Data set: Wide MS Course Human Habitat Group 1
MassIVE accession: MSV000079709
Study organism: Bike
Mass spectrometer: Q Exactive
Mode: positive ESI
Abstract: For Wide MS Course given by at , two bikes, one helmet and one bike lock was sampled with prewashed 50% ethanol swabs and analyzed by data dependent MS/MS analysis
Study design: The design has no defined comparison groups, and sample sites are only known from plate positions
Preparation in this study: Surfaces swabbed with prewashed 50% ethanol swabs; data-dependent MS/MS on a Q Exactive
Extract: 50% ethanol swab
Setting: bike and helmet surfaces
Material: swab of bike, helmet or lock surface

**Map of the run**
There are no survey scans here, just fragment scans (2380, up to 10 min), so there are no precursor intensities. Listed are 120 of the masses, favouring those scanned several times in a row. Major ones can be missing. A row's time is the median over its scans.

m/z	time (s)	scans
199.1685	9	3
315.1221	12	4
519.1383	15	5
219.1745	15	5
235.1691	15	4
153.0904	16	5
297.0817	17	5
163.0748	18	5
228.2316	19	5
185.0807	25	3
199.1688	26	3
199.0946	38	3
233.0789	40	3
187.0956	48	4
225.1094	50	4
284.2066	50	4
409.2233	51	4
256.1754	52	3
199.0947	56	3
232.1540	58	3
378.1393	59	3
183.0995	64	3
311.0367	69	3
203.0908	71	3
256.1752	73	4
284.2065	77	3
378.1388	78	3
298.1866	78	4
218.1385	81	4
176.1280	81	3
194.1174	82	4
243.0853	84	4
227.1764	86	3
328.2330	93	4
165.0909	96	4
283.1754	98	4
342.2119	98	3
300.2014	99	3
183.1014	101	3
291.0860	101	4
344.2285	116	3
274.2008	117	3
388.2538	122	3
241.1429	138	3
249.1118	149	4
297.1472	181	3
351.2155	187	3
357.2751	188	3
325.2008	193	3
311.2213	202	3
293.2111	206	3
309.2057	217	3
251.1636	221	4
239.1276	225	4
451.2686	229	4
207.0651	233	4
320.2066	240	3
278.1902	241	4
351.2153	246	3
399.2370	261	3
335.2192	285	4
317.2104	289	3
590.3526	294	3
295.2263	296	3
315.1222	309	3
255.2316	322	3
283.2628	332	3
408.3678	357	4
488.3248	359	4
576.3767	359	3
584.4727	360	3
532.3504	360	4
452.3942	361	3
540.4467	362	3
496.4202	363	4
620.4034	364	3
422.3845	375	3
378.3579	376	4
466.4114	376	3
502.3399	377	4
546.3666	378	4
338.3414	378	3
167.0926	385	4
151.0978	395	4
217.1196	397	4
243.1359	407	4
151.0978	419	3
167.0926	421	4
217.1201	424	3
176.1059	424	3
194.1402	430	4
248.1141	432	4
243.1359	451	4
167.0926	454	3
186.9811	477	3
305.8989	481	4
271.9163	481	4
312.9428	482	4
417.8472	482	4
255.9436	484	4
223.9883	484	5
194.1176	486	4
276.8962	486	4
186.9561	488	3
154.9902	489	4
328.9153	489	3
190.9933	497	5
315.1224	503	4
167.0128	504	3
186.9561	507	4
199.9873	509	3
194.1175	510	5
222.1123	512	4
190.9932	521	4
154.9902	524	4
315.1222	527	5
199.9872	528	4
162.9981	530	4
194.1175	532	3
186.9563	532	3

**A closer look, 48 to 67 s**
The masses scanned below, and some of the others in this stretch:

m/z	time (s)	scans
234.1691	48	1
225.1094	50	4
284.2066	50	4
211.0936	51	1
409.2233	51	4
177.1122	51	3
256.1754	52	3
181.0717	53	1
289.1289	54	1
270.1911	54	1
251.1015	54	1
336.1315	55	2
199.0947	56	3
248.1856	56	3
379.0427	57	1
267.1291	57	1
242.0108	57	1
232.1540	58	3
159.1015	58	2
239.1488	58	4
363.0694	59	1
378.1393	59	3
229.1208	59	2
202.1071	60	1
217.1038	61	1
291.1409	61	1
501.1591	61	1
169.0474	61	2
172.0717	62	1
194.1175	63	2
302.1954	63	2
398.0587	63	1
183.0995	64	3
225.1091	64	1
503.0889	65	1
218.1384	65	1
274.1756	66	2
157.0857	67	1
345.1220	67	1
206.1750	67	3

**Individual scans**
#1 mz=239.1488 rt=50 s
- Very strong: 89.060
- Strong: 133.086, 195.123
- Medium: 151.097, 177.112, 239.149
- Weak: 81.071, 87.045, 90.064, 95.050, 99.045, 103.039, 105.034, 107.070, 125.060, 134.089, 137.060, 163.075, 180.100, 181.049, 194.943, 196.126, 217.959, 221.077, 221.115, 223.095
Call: Composition C10H23O6+; not identified further. (p = 1.00). Class: Organooxygen compounds. Possibly formed in the source.
Peaks: m/z 239.149 precursor; m/z 195.123 C8H19O5+; m/z 177.112 C8H17O4+; m/z 151.097 C6H15O4+; m/z 133.086 C6H13O3+; m/z 89.060 C4H9O2+

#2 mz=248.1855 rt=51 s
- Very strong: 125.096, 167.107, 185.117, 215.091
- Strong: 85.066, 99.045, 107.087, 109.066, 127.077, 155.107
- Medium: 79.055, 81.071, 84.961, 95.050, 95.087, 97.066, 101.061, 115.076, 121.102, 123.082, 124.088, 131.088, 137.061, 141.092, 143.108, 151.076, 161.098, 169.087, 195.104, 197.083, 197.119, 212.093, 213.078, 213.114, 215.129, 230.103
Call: Likely formula C12H22O4 ([M+NH4]+, ion C12H26NO4+). (p = 0.78).
Peaks: m/z 185.117 C10H17O3+; m/z 167.107 C10H15O2+; m/z 155.107 C9H15O2+; m/z 125.096 C8H13O+; m/z 123.082 C8H11O+; m/z 121.102 C9H13+; m/z 115.076 C6H11O2+; m/z 101.061 C5H9O2+; m/z 97.066 C6H9O+; m/z 95.087 C7H11+; m/z 95.050 C6H7O+; m/z 81.071 C6H9+; m/z 79.055 C6H7+

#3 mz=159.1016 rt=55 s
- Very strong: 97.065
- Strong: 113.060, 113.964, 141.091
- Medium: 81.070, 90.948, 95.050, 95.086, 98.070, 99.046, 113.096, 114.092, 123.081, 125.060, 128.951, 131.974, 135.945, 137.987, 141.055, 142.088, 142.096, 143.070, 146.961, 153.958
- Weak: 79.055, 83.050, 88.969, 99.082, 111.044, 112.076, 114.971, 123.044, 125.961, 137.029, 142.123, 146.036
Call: Likely formula C8H14O3 ([M+H]+, ion C8H15O3+). (p = 0.95).
Peaks: m/z 143.070 C7H11O3+; m/z 141.091 C8H13O2+; m/z 125.060 C7H9O2+; m/z 123.081 C8H11O+; m/z 113.096 C7H13O+; m/z 113.060 C6H9O2+; m/z 111.044 C6H7O2+; m/z 97.065 C6H9O+; m/z 95.086 C7H11+; m/z 95.050 C6H7O+; m/z 83.050 C5H7O+; m/z 81.070 C6H9+

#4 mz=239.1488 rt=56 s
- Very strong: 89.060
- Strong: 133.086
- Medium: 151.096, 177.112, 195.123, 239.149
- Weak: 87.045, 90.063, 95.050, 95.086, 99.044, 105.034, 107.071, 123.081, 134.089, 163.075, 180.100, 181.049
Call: Composition C10H23O6+; not identified further. (p = 1.00). Class: Organooxygen compounds. Possibly formed in the source.
Peaks: m/z 239.149 precursor; m/z 195.123 C8H19O5+; m/z 177.112 C8H17O4+; m/z 151.096 C6H15O4+; m/z 133.086 C6H13O3+; m/z 89.060 C4H9O2+

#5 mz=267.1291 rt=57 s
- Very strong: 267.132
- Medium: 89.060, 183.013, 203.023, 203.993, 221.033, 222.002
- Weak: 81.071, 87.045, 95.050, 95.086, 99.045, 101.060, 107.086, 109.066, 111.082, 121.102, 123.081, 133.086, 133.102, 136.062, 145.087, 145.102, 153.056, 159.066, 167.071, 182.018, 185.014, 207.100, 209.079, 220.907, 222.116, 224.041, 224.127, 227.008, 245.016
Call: No annotation.

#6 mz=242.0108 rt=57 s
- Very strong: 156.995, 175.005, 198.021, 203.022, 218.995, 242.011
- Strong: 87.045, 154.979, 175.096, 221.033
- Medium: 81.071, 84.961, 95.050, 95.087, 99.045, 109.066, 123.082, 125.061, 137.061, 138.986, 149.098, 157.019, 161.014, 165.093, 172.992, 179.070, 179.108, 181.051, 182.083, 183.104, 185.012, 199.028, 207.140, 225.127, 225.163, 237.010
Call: Probably not a sample metabolite as such: iron adduct ion, FeC8H12NO4+. A better scan would help confirm this. (p = 0.89)

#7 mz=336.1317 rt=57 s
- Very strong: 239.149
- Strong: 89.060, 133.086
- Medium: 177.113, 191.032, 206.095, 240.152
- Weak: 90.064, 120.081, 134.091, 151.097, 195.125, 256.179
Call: [M+NH4]+ of C10H22O9S; best candidate, uncertain: O=S(=O)(O)OCCOCCOCCOCCOCCO. (p = 0.69).
Peaks: m/z 239.149 C10H23O6+; m/z 177.113 C8H17O4+; m/z 133.086 C6H13O3+; m/z 89.060 C4H9O2+
Ranked candidates for C10H22O9S [M+NH4]+: 0.69 O=S(=O)(O)OCCOCCOCCOCCOCCO; 0.31 not listed

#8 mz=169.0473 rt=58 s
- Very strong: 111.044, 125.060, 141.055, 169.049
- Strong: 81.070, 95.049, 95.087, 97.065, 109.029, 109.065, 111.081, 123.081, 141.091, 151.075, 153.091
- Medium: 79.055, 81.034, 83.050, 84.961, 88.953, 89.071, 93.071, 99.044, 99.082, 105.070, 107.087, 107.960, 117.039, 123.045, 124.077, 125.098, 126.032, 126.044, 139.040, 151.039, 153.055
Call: Ion formula probably C6H10NaO4+. This spectrum alone may not be enough to confirm it.

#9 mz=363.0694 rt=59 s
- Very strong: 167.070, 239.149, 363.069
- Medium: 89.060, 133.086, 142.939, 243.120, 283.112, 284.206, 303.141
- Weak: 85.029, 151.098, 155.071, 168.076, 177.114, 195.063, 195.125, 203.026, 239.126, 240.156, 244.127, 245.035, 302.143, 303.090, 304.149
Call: Comes out with scan 7, and together they fit one molecule, C10H22O9S, as [M+NH4]+ there and [M+2Na-H]+ here. Without that clue: Low-mass fragments fit 133.086 C6H13O3+, 89.060 C4H9O2+. Possible markers: 133.086 (polyethylene glycol unit).

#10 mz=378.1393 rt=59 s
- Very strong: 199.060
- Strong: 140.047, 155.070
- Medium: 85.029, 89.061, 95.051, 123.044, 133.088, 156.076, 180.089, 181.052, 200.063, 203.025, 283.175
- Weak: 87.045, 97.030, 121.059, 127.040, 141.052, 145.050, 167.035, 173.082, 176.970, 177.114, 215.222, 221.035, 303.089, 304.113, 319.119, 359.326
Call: Glucosyringic acid, COc1cc(C(=O)O)cc(OC)c1OC1OC(CO)C(O)C(O)C1O or a close isomer (C15H20O10, [M+NH4]+). (p = 0.93). Class: Tannins.
Peaks: m/z 199.060 C9H11O5+; m/z 155.070 C8H11O3+; m/z 140.047 C7H8O3+•; m/z 123.044 C7H7O2+; m/z 85.029 C4H5O2+
Ranked candidates for C15H20O10 [M+NH4]+: 0.40 Glucosyringic acid, COc1cc(C(=O)O)cc(OC)c1OC1OC(CO)C(O)C(O)C1O; 0.12 Benzoic acid + 1O, 2MeO, O-Hex, COc1cc(C(=O)OC2OC(CO)C(O)C(O)C2O)cc(OC)c1O; 0.48 not listed

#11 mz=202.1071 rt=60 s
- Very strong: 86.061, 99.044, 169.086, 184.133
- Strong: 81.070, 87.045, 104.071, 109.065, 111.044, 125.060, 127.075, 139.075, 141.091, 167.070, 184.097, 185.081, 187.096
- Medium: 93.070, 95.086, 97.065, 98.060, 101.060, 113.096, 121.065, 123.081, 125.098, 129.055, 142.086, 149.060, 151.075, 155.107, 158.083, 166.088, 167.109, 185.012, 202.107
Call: [M+H]+ of C9H15NO4; best candidate, uncertain: 4-(4-oxopentanoylamino)butanoic acid, CC(=O)CCC(=O)NCCCC(=O)O. (p = 0.58).
Peaks: m/z 202.107 precursor; m/z 185.081 C9H13O4+; m/z 184.097 C9H14NO3+; m/z 167.070 C9H11O3+; m/z 149.060 C9H9O2+; m/z 142.086 C7H12NO2+; m/z 141.091 C8H13O2+; m/z 139.075 C8H11O2+; m/z 129.055 C6H9O3+; m/z 127.075 C7H11O2+; m/z 125.060 C7H9O2+; m/z 123.081 C8H11O+; m/z 121.065 C8H9O+; m/z 113.096 C7H13O+; m/z 111.044 C6H7O2+; m/z 109.065 C7H9O+; m/z 104.071 C4H10NO2+; m/z 101.060 C5H9O2+; m/z 99.044 C5H7O2+; m/z 98.060 C5H8NO+; m/z 97.065 C6H9O+; m/z 95.086 C7H11+; m/z 93.070 C7H9+; m/z 87.045 C4H7O2+; m/z 86.061 C4H8NO+; m/z 81.070 C6H9+
Ranked candidates for C9H15NO4 [M+H]+: 0.58 4-(4-oxopentanoylamino)butanoic acid, CC(=O)CCC(=O)NCCCC(=O)O; 0.42 not listed

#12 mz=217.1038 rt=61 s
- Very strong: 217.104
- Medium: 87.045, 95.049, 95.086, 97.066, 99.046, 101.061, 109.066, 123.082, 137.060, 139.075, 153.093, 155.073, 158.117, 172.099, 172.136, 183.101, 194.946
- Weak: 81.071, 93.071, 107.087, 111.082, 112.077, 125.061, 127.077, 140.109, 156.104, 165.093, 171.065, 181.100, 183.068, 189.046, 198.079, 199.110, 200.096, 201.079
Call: No confident match or formula.

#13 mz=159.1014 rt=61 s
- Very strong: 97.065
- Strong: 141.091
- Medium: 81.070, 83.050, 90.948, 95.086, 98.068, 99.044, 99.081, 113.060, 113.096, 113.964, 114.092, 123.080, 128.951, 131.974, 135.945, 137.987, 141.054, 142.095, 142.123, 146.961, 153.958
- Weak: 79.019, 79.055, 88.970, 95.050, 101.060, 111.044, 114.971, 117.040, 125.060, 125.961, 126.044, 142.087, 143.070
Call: Likely formula C8H14O3 ([M+H]+, ion C8H15O3+). (p = 0.87).
Peaks: m/z 141.091 C8H13O2+; m/z 123.080 C8H11O+; m/z 113.096 C7H13O+; m/z 113.060 C6H9O2+; m/z 111.044 C6H7O2+; m/z 101.060 C5H9O2+; m/z 99.081 C6H11O+; m/z 99.044 C5H7O2+; m/z 97.065 C6H9O+; m/z 95.086 C7H11+; m/z 83.050 C5H7O+; m/z 81.070 C6H9+

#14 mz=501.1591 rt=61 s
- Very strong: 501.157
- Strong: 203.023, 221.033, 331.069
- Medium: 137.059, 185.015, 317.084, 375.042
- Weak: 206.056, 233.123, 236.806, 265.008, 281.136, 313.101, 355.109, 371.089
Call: Ion formula probably C20H30NaO13+. A better scan would help confirm this.

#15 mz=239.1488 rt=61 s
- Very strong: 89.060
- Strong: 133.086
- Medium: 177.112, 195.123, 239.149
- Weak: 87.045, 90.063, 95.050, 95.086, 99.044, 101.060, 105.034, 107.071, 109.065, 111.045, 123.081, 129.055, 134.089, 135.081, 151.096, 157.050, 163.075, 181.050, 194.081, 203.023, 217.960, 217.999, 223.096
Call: Composition C10H23O6+; not identified further. (p = 1.00). Class: Organooxygen compounds. Possibly formed in the source.
Peaks: m/z 239.149 precursor; m/z 195.123 C8H19O5+; m/z 177.112 C8H17O4+; m/z 151.096 C6H15O4+; m/z 133.086 C6H13O3+; m/z 89.060 C4H9O2+

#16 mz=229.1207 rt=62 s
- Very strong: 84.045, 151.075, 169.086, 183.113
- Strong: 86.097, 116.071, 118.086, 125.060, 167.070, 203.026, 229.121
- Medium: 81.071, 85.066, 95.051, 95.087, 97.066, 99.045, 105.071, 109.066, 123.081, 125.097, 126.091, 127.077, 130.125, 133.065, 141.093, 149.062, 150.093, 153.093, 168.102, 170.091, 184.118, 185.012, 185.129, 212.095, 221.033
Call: Precursor loses C6H6 to 151.075. Low-mass fragments fit 125.060 C7H9O2+, 123.081 C8H11O+, 99.045 C5H7O2+, 86.097 C5H12N+, 84.045 C4H6NO+. Possible markers: 86.097 (leucine or isoleucine immonium), 84.045 (glutamate or glutamine fragment).

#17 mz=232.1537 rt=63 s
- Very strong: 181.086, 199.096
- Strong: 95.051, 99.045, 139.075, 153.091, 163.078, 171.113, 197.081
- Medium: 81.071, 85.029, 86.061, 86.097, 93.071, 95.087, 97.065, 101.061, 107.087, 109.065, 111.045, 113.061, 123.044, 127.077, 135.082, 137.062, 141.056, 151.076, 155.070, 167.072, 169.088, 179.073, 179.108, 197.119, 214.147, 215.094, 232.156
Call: Ion formula probably C11H22NO4+.

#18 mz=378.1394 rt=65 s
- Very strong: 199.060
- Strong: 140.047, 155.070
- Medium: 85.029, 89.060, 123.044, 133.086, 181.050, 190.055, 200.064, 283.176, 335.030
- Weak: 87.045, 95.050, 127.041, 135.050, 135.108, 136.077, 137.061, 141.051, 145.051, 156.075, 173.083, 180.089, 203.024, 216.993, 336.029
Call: Glucosyringic acid, COc1cc(C(=O)O)cc(OC)c1OC1OC(CO)C(O)C(O)C1O or a close isomer (C15H20O10, [M+NH4]+). (p = 0.92). Class: Tannins.
Peaks: m/z 199.060 C9H11O5+; m/z 181.050 C9H9O4+; m/z 155.070 C8H11O3+; m/z 140.047 C7H8O3+•; m/z 133.086 C6H13O3+; m/z 123.044 C7H7O2+; m/z 89.060 C4H9O2+; m/z 85.029 C4H5O2+
Ranked candidates for C15H20O10 [M+NH4]+: 0.39 Glucosyringic acid, COc1cc(C(=O)O)cc(OC)c1OC1OC(CO)C(O)C(O)C1O; 0.12 Benzoic acid + 1O, 2MeO, O-Hex, COc1cc(C(=O)OC2OC(CO)C(O)C(O)C2O)cc(OC)c1O; 0.49 not listed

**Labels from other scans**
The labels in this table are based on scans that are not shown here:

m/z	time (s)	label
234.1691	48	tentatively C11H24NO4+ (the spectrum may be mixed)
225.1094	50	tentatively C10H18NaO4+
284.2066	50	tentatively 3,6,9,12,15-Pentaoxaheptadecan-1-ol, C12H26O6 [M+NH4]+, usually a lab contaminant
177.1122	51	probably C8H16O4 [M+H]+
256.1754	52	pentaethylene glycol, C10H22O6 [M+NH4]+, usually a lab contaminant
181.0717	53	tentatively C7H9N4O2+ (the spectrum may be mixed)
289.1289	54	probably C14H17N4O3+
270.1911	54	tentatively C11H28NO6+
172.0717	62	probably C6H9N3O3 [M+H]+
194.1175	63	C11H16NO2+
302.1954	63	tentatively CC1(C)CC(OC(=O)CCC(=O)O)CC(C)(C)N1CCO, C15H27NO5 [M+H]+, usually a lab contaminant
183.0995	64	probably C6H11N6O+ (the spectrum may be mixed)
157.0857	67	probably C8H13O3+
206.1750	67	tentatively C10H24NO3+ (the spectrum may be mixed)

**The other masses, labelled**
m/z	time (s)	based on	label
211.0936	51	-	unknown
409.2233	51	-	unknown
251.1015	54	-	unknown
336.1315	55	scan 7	tentatively O=S(=O)(O)OCCOCCOCCOCCOCCO, C10H22O9S [M+NH4]+, usually a lab contaminant
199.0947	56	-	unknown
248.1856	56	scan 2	probably C12H22O4 [M+NH4]+
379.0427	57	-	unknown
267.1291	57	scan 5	unknown
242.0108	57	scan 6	probably an iron adduct ion
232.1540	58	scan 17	tentatively C11H22NO4+
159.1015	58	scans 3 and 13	probably C8H14O3 [M+H]+
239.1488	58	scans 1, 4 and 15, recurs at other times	C10H23O6+ (perhaps background, or a peak's tail)
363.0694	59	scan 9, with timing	probably [M+2Na-H]+ of the molecule that gives 336.1315 (tentatively O=S(=O)(O)OCCOCCOCCOCCOCCO), usually a lab contaminant
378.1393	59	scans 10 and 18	Glucosyringic acid or an isomer, C15H20O10 [M+NH4]+
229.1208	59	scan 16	unknown
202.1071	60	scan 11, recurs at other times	tentatively 4-(4-oxopentanoylamino)butanoic acid, C9H15NO4 [M+H]+ (perhaps background, or a peak's tail)
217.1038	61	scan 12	unknown
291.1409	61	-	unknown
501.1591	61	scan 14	tentatively C20H30NaO13+
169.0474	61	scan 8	tentatively C6H10NaO4+
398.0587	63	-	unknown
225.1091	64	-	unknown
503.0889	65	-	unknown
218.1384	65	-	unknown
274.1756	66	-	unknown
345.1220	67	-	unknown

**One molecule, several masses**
- At 55 s, 2 masses probably come from one molecule, tentatively O=S(=O)(O)OCCOCCOCCOCCOCCO (C10H22O9S), usually a lab contaminant: 336.1315 [M+NH4]+ and 363.0694 [M+2Na-H]+.